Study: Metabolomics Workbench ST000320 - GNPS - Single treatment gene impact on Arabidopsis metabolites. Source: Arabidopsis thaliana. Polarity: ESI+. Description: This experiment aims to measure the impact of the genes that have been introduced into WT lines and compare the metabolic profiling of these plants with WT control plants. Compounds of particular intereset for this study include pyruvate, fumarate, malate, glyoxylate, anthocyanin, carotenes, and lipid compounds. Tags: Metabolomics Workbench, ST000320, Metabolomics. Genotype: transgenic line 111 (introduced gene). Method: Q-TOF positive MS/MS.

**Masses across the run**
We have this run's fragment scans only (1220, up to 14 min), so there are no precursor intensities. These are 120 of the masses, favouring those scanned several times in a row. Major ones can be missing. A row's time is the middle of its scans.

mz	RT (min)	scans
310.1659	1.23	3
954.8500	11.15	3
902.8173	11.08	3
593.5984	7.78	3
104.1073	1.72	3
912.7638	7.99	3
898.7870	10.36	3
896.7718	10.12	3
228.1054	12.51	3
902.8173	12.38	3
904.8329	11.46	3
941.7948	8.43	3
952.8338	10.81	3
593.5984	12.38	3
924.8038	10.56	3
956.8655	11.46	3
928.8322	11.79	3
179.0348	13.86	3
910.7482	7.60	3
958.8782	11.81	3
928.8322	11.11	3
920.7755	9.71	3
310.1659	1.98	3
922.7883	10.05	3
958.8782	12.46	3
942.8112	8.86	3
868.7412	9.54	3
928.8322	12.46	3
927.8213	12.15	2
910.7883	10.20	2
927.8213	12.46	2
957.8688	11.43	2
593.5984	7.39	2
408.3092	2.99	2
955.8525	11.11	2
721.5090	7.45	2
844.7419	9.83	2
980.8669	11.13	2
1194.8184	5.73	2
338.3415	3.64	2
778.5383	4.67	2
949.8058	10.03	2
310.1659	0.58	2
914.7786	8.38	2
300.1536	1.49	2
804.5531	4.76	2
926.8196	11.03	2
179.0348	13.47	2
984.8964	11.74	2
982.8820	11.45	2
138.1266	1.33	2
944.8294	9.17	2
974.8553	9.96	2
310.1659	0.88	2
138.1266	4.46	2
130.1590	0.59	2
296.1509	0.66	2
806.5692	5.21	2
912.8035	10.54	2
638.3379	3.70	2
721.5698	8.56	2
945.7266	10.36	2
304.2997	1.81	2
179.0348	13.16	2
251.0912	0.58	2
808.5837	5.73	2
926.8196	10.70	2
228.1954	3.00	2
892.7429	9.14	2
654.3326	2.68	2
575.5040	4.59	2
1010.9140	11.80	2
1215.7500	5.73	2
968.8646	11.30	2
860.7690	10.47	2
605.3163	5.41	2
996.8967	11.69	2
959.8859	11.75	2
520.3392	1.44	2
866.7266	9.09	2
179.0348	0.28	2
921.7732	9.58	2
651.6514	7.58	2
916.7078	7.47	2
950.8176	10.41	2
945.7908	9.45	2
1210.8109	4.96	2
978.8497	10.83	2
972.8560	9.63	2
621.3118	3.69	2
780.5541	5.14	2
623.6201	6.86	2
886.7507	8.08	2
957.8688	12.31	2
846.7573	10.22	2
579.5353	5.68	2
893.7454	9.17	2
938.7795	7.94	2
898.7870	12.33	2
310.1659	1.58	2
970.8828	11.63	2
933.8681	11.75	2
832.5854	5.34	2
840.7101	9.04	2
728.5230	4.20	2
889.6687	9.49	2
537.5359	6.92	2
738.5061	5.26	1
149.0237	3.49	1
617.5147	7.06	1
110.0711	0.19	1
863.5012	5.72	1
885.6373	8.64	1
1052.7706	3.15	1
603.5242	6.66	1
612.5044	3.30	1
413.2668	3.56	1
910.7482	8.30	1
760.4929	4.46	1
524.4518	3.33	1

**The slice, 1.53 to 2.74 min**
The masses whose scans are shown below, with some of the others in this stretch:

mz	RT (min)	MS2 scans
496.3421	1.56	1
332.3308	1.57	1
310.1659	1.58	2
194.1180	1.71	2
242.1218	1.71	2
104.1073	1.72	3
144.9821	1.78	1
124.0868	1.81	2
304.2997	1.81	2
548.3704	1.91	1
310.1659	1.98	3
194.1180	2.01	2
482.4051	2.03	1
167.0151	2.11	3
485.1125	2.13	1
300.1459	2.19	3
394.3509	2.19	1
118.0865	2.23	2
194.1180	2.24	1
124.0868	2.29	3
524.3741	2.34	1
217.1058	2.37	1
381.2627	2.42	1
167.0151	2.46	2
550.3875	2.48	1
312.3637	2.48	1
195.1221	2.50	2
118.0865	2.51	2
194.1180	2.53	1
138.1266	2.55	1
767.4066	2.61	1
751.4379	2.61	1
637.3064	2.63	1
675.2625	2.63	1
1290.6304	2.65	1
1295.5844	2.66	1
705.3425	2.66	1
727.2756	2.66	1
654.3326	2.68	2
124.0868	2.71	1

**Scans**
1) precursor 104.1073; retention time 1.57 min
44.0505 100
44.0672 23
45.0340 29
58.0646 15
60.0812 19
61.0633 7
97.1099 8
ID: Ion formula C5H14NO+; adduct and structure open. (p = 1.00). Likely class: Organonitrogen compounds. May be an in-source fragment.
Fragment ions:
- 44.0505 = C2H6N+ (loss of C3H8O)
- 45.0340 = C2H5O+ (loss of C3H9N)
- 58.0646 = C3H8N+ (loss of C2H6O)
- 60.0812 = C3H10N+ (loss of C2H4O)

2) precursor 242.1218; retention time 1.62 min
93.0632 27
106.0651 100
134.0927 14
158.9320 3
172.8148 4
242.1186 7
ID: Tentative composition C12H20NO2S+. (p = 0.52).
Fragment ions:
- 106.0651 = C7H8N+ (loss of C5H12O2S)
- 242.1186 = C12H20NO2S+ precursor

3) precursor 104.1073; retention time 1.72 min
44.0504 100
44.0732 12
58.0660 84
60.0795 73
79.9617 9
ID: Ion formula C5H14NO+; adduct and structure open. (p = 1.00).
Fragment ions:
- 44.0504 = C2H6N+ (loss of C3H8O)
- 58.0660 = C3H8N+ (loss of C2H6O)

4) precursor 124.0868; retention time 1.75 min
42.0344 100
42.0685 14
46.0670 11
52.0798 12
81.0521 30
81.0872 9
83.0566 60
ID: Ion formula C6H10N3+; adduct and structure open. A better scan would help confirm this. Much of the strong signal is not assigned to this ion.

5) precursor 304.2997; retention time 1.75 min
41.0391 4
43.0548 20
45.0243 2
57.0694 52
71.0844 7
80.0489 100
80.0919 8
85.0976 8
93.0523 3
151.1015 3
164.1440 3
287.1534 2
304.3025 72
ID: [M]+ of C21H38N: Cetylpyridinium, CCCCCCCCCCCCCCCC[n+]1ccccc1, or an isomer much like it. (p = 0.95). Likely class: Pyridines and derivatives.
Fragment ions:
- 43.0548 = C3H7+
- 57.0694 = C4H9+
- 80.0489 = C5H6N+
- 304.3025 = C21H38N+ precursor

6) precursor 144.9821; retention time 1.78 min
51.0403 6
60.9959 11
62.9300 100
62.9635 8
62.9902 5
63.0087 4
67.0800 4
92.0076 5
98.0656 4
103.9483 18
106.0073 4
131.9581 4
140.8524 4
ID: Reads as inorganic or metal-containing ion. A better scan would help confirm this. (p = 0.75)

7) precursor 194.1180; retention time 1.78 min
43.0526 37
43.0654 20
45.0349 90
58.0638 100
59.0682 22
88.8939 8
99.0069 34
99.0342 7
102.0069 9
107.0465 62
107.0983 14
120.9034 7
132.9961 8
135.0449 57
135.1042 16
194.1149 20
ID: Ion formula C11H16NO2+; adduct and structure open. A better scan would help confirm this.

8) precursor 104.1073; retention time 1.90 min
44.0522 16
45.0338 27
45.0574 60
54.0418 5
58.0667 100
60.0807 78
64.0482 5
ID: [M]+ of Choline (C5H14NO); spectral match. C[N+](C)(C)CCO.
Fragment ions:
- 45.0338 = C2H5O+ (loss of C3H9N)
- 60.0807 = C3H10N+ protonated trimethylamine

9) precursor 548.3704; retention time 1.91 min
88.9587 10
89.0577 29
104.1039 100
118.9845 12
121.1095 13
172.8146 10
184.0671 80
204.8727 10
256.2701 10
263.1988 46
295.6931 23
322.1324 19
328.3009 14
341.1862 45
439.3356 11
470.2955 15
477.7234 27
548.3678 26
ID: Tentative composition C28H55NO7P+. Much of the strong signal is not assigned to this ion.

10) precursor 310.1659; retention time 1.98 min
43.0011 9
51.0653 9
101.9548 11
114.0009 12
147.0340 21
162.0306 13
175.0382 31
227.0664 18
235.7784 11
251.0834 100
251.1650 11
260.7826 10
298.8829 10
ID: Tentative composition C16H24NO5+. A better scan would help confirm this. Much of the strong signal is not assigned to this ion.

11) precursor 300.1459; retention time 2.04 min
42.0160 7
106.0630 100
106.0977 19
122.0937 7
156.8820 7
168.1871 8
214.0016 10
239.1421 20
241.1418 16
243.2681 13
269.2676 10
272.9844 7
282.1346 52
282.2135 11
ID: Mass differences fit H2O to 282.1346. Low-mass fragments fit 106.0977 C3H12N3O+. Ranked ion formulas (unconfirmed): C14H22NO6+ 0.41. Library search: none.

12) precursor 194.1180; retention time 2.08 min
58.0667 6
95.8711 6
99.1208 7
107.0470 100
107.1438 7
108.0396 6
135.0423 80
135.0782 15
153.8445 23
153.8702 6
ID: Ion formula C11H16NO2+; adduct and structure open. A better scan would help confirm this. Much of the strong signal is not assigned to this ion.

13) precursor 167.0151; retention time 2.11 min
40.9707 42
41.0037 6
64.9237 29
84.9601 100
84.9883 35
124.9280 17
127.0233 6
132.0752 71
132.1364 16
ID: Reads as inorganic or metal-containing ion. A better scan would help confirm this. (p = 0.74)

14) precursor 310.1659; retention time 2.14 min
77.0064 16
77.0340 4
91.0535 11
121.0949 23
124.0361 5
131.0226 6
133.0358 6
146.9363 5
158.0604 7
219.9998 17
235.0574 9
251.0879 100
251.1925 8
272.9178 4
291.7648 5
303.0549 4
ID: Tentative composition C16H24NO5+. Much of the strong signal is not assigned to this ion.

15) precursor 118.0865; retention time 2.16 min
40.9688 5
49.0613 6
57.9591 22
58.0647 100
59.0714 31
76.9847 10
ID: Ion formula C5H12NO2+; adduct and structure open. (p = 1.00).
Fragment ions:
- 58.0647 = C3H8N+ (loss of C2H4O2)

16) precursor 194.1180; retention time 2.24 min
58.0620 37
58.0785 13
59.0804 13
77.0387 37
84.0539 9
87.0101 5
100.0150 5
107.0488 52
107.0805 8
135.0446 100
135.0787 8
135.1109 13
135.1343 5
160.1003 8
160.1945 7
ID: Ion formula C11H16NO2+; adduct and structure open. (p = 1.00).
Fragment ions:
- 77.0387 = C6H5+ (loss of C5H11NO2)
- 107.0488 = C7H7O+ (loss of C4H9NO)
- 135.0446 = C8H7O2+ (loss of C3H9N)

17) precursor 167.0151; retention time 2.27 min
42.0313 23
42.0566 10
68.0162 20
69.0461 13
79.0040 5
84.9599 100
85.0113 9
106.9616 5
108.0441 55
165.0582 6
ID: Reads as inorganic or metal-containing ion. A better scan would help confirm this. (p = 0.75)

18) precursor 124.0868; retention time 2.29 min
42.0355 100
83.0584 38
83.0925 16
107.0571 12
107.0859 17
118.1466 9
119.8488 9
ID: Ion formula C6H10N3+; adduct and structure open. A better scan would help confirm this. Much of the strong signal is not assigned to this ion.

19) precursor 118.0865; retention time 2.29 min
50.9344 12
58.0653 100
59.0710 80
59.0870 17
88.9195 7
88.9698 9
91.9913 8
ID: Ion formula C5H12NO2+; adduct and structure open.

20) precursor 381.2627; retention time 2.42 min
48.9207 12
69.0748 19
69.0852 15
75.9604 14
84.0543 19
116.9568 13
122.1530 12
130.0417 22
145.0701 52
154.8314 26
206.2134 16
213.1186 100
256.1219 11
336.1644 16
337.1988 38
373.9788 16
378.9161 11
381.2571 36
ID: Tentative composition C20H38NaO5+. This ion alone may not settle the call. Much of the strong signal is not assigned to this ion.

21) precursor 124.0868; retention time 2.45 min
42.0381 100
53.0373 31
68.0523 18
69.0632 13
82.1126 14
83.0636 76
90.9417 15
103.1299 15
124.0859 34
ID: Ion formula C6H10N3+; adduct and structure open. Much of the strong signal is not assigned to this ion.

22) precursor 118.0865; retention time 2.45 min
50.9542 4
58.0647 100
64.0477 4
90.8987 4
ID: Ion formula C5H12NO2+; adduct and structure open. (p = 1.00).
Fragment ions:
- 58.0647 = C3H8N+ (loss of C2H4O2)

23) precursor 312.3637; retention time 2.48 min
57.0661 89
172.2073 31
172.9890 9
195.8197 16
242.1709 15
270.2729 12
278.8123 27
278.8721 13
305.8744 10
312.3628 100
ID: Tentative composition C21H46N+. Much of the strong signal is not assigned to this ion.

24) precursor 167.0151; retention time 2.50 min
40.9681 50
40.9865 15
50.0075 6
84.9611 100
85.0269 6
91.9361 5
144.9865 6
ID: Reads as inorganic or metal-containing ion. A better scan would help confirm this. (p = 0.70)

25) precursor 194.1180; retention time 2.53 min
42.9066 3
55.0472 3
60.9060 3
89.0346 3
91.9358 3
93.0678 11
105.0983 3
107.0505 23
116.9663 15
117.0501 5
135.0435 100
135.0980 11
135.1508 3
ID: Ion formula C11H16NO2+; adduct and structure open. (p = 0.97).
Fragment ions:
- 135.0435 = C8H7O2+ (loss of C3H9N)

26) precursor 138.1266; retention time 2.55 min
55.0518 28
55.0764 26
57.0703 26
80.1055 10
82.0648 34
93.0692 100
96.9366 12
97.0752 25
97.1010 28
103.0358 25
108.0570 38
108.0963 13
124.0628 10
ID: Mass differences fit C2H7N to 93.0692, C4H8 to 82.0648. Low-mass fragments fit 97.1010 C7H13+, 93.0692 C7H9+, 82.0648 C5H8N+, 57.0703 C4H9+. No formula scored well. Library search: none.

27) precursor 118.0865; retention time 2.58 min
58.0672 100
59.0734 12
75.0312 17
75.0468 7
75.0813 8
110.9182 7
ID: Ion formula C5H12NO2+; adduct and structure open. Much of the strong signal is not assigned to this ion.

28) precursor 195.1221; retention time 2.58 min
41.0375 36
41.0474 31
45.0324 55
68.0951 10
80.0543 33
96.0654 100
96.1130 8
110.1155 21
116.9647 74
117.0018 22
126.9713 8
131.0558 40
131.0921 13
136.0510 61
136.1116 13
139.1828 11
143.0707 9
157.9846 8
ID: No formula scored well. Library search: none.

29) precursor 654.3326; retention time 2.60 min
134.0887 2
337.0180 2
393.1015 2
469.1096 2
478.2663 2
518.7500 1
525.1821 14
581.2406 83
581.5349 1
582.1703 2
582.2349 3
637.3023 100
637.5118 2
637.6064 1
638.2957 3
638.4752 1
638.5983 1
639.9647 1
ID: Tentative composition C33H54NO8P2+. (p = 0.58).
Fragment ions:
- 525.1821 = C25H35O8P2+ (loss of C8H19N)
- 581.2406 = C29H43O8P2+ (loss of C4H11N)
- 637.3023 = C33H51O8P2+ (loss of NH3)
Possible structures for C33H50O8P2 [M+NH4]+ (probability):
- CC(C)(C)c1ccc(OP2(=O)OCC3(CO2)COP(=O)(Oc2ccc(C(C)(C)C)cc2C(C)(C)C)OC3)c(C(C)(C)C)c1 (0.33)
- not listed (0.67)

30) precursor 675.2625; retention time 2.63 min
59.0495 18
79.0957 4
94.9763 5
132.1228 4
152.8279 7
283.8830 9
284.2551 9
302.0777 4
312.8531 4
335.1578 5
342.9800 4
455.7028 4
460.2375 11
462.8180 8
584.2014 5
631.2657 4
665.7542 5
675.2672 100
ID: Mass differences fit C3H9NO2 to 584.2014. Low-mass fragments fit 59.0495 C3H7O+. No formula scored well. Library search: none.

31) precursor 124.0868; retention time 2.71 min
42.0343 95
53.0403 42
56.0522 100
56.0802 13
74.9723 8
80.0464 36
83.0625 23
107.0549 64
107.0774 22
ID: Ion formula C6H10N3+; adduct and structure open. A better scan would help confirm this. Much of the strong signal is not assigned to this ion.

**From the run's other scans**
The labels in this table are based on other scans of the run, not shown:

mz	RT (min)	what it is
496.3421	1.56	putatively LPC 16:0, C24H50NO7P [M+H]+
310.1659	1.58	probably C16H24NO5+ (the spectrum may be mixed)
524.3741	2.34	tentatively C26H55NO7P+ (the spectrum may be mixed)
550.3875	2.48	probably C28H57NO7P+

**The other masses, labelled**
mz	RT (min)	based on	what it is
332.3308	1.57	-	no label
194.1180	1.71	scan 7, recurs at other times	probably C11H16NO2+ (perhaps background, or a peak's tail)
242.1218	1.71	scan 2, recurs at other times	tentatively C12H20NO2S+ (perhaps background, or a peak's tail)
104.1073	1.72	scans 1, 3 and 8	putatively Choline, C5H14NO [M]+
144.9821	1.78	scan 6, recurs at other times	probably an inorganic or metal-containing ion (perhaps background, or a peak's tail)
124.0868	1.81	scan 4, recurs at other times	probably C6H10N3+ (the spectrum may be mixed) (perhaps background, or a peak's tail)
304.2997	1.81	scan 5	Cetylpyridinium or an isomer, C21H38N [M]+, usually a lab contaminant
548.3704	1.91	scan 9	tentatively C28H55NO7P+ (the spectrum may be mixed)
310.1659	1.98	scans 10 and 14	tentatively C16H24NO5+ (the spectrum may be mixed)
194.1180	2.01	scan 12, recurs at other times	probably C11H16NO2+ (the spectrum may be mixed) (perhaps background, or a peak's tail)
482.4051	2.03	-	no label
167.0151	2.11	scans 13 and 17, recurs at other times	probably an inorganic or metal-containing ion (perhaps background, or a peak's tail)
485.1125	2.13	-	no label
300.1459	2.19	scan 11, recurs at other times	no label (perhaps background, or a peak's tail)
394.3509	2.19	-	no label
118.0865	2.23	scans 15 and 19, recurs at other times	C5H12NO2+ (perhaps background, or a peak's tail)
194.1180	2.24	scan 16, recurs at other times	C11H16NO2+ (perhaps background, or a peak's tail)
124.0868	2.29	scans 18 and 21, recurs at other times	probably C6H10N3+ (the spectrum may be mixed) (perhaps background, or a peak's tail)
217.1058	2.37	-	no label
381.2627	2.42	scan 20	tentatively C20H38NaO5+ (the spectrum may be mixed)
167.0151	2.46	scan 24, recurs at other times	probably an inorganic or metal-containing ion (perhaps background, or a peak's tail)
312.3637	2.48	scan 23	tentatively C21H46N+ (the spectrum may be mixed)
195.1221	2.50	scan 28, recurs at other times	no label (perhaps background, or a peak's tail)
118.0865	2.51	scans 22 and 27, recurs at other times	C5H12NO2+ (perhaps background, or a peak's tail)
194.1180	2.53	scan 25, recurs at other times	C11H16NO2+ (perhaps background, or a peak's tail)
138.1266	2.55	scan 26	no label
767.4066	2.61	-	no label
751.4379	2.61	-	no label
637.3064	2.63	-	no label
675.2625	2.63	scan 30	no label
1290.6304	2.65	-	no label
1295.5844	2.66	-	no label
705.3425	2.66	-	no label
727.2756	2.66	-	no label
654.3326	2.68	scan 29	tentatively C33H54NO8P2+
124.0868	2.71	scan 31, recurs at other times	probably C6H10N3+ (the spectrum may be mixed) (perhaps background, or a peak's tail)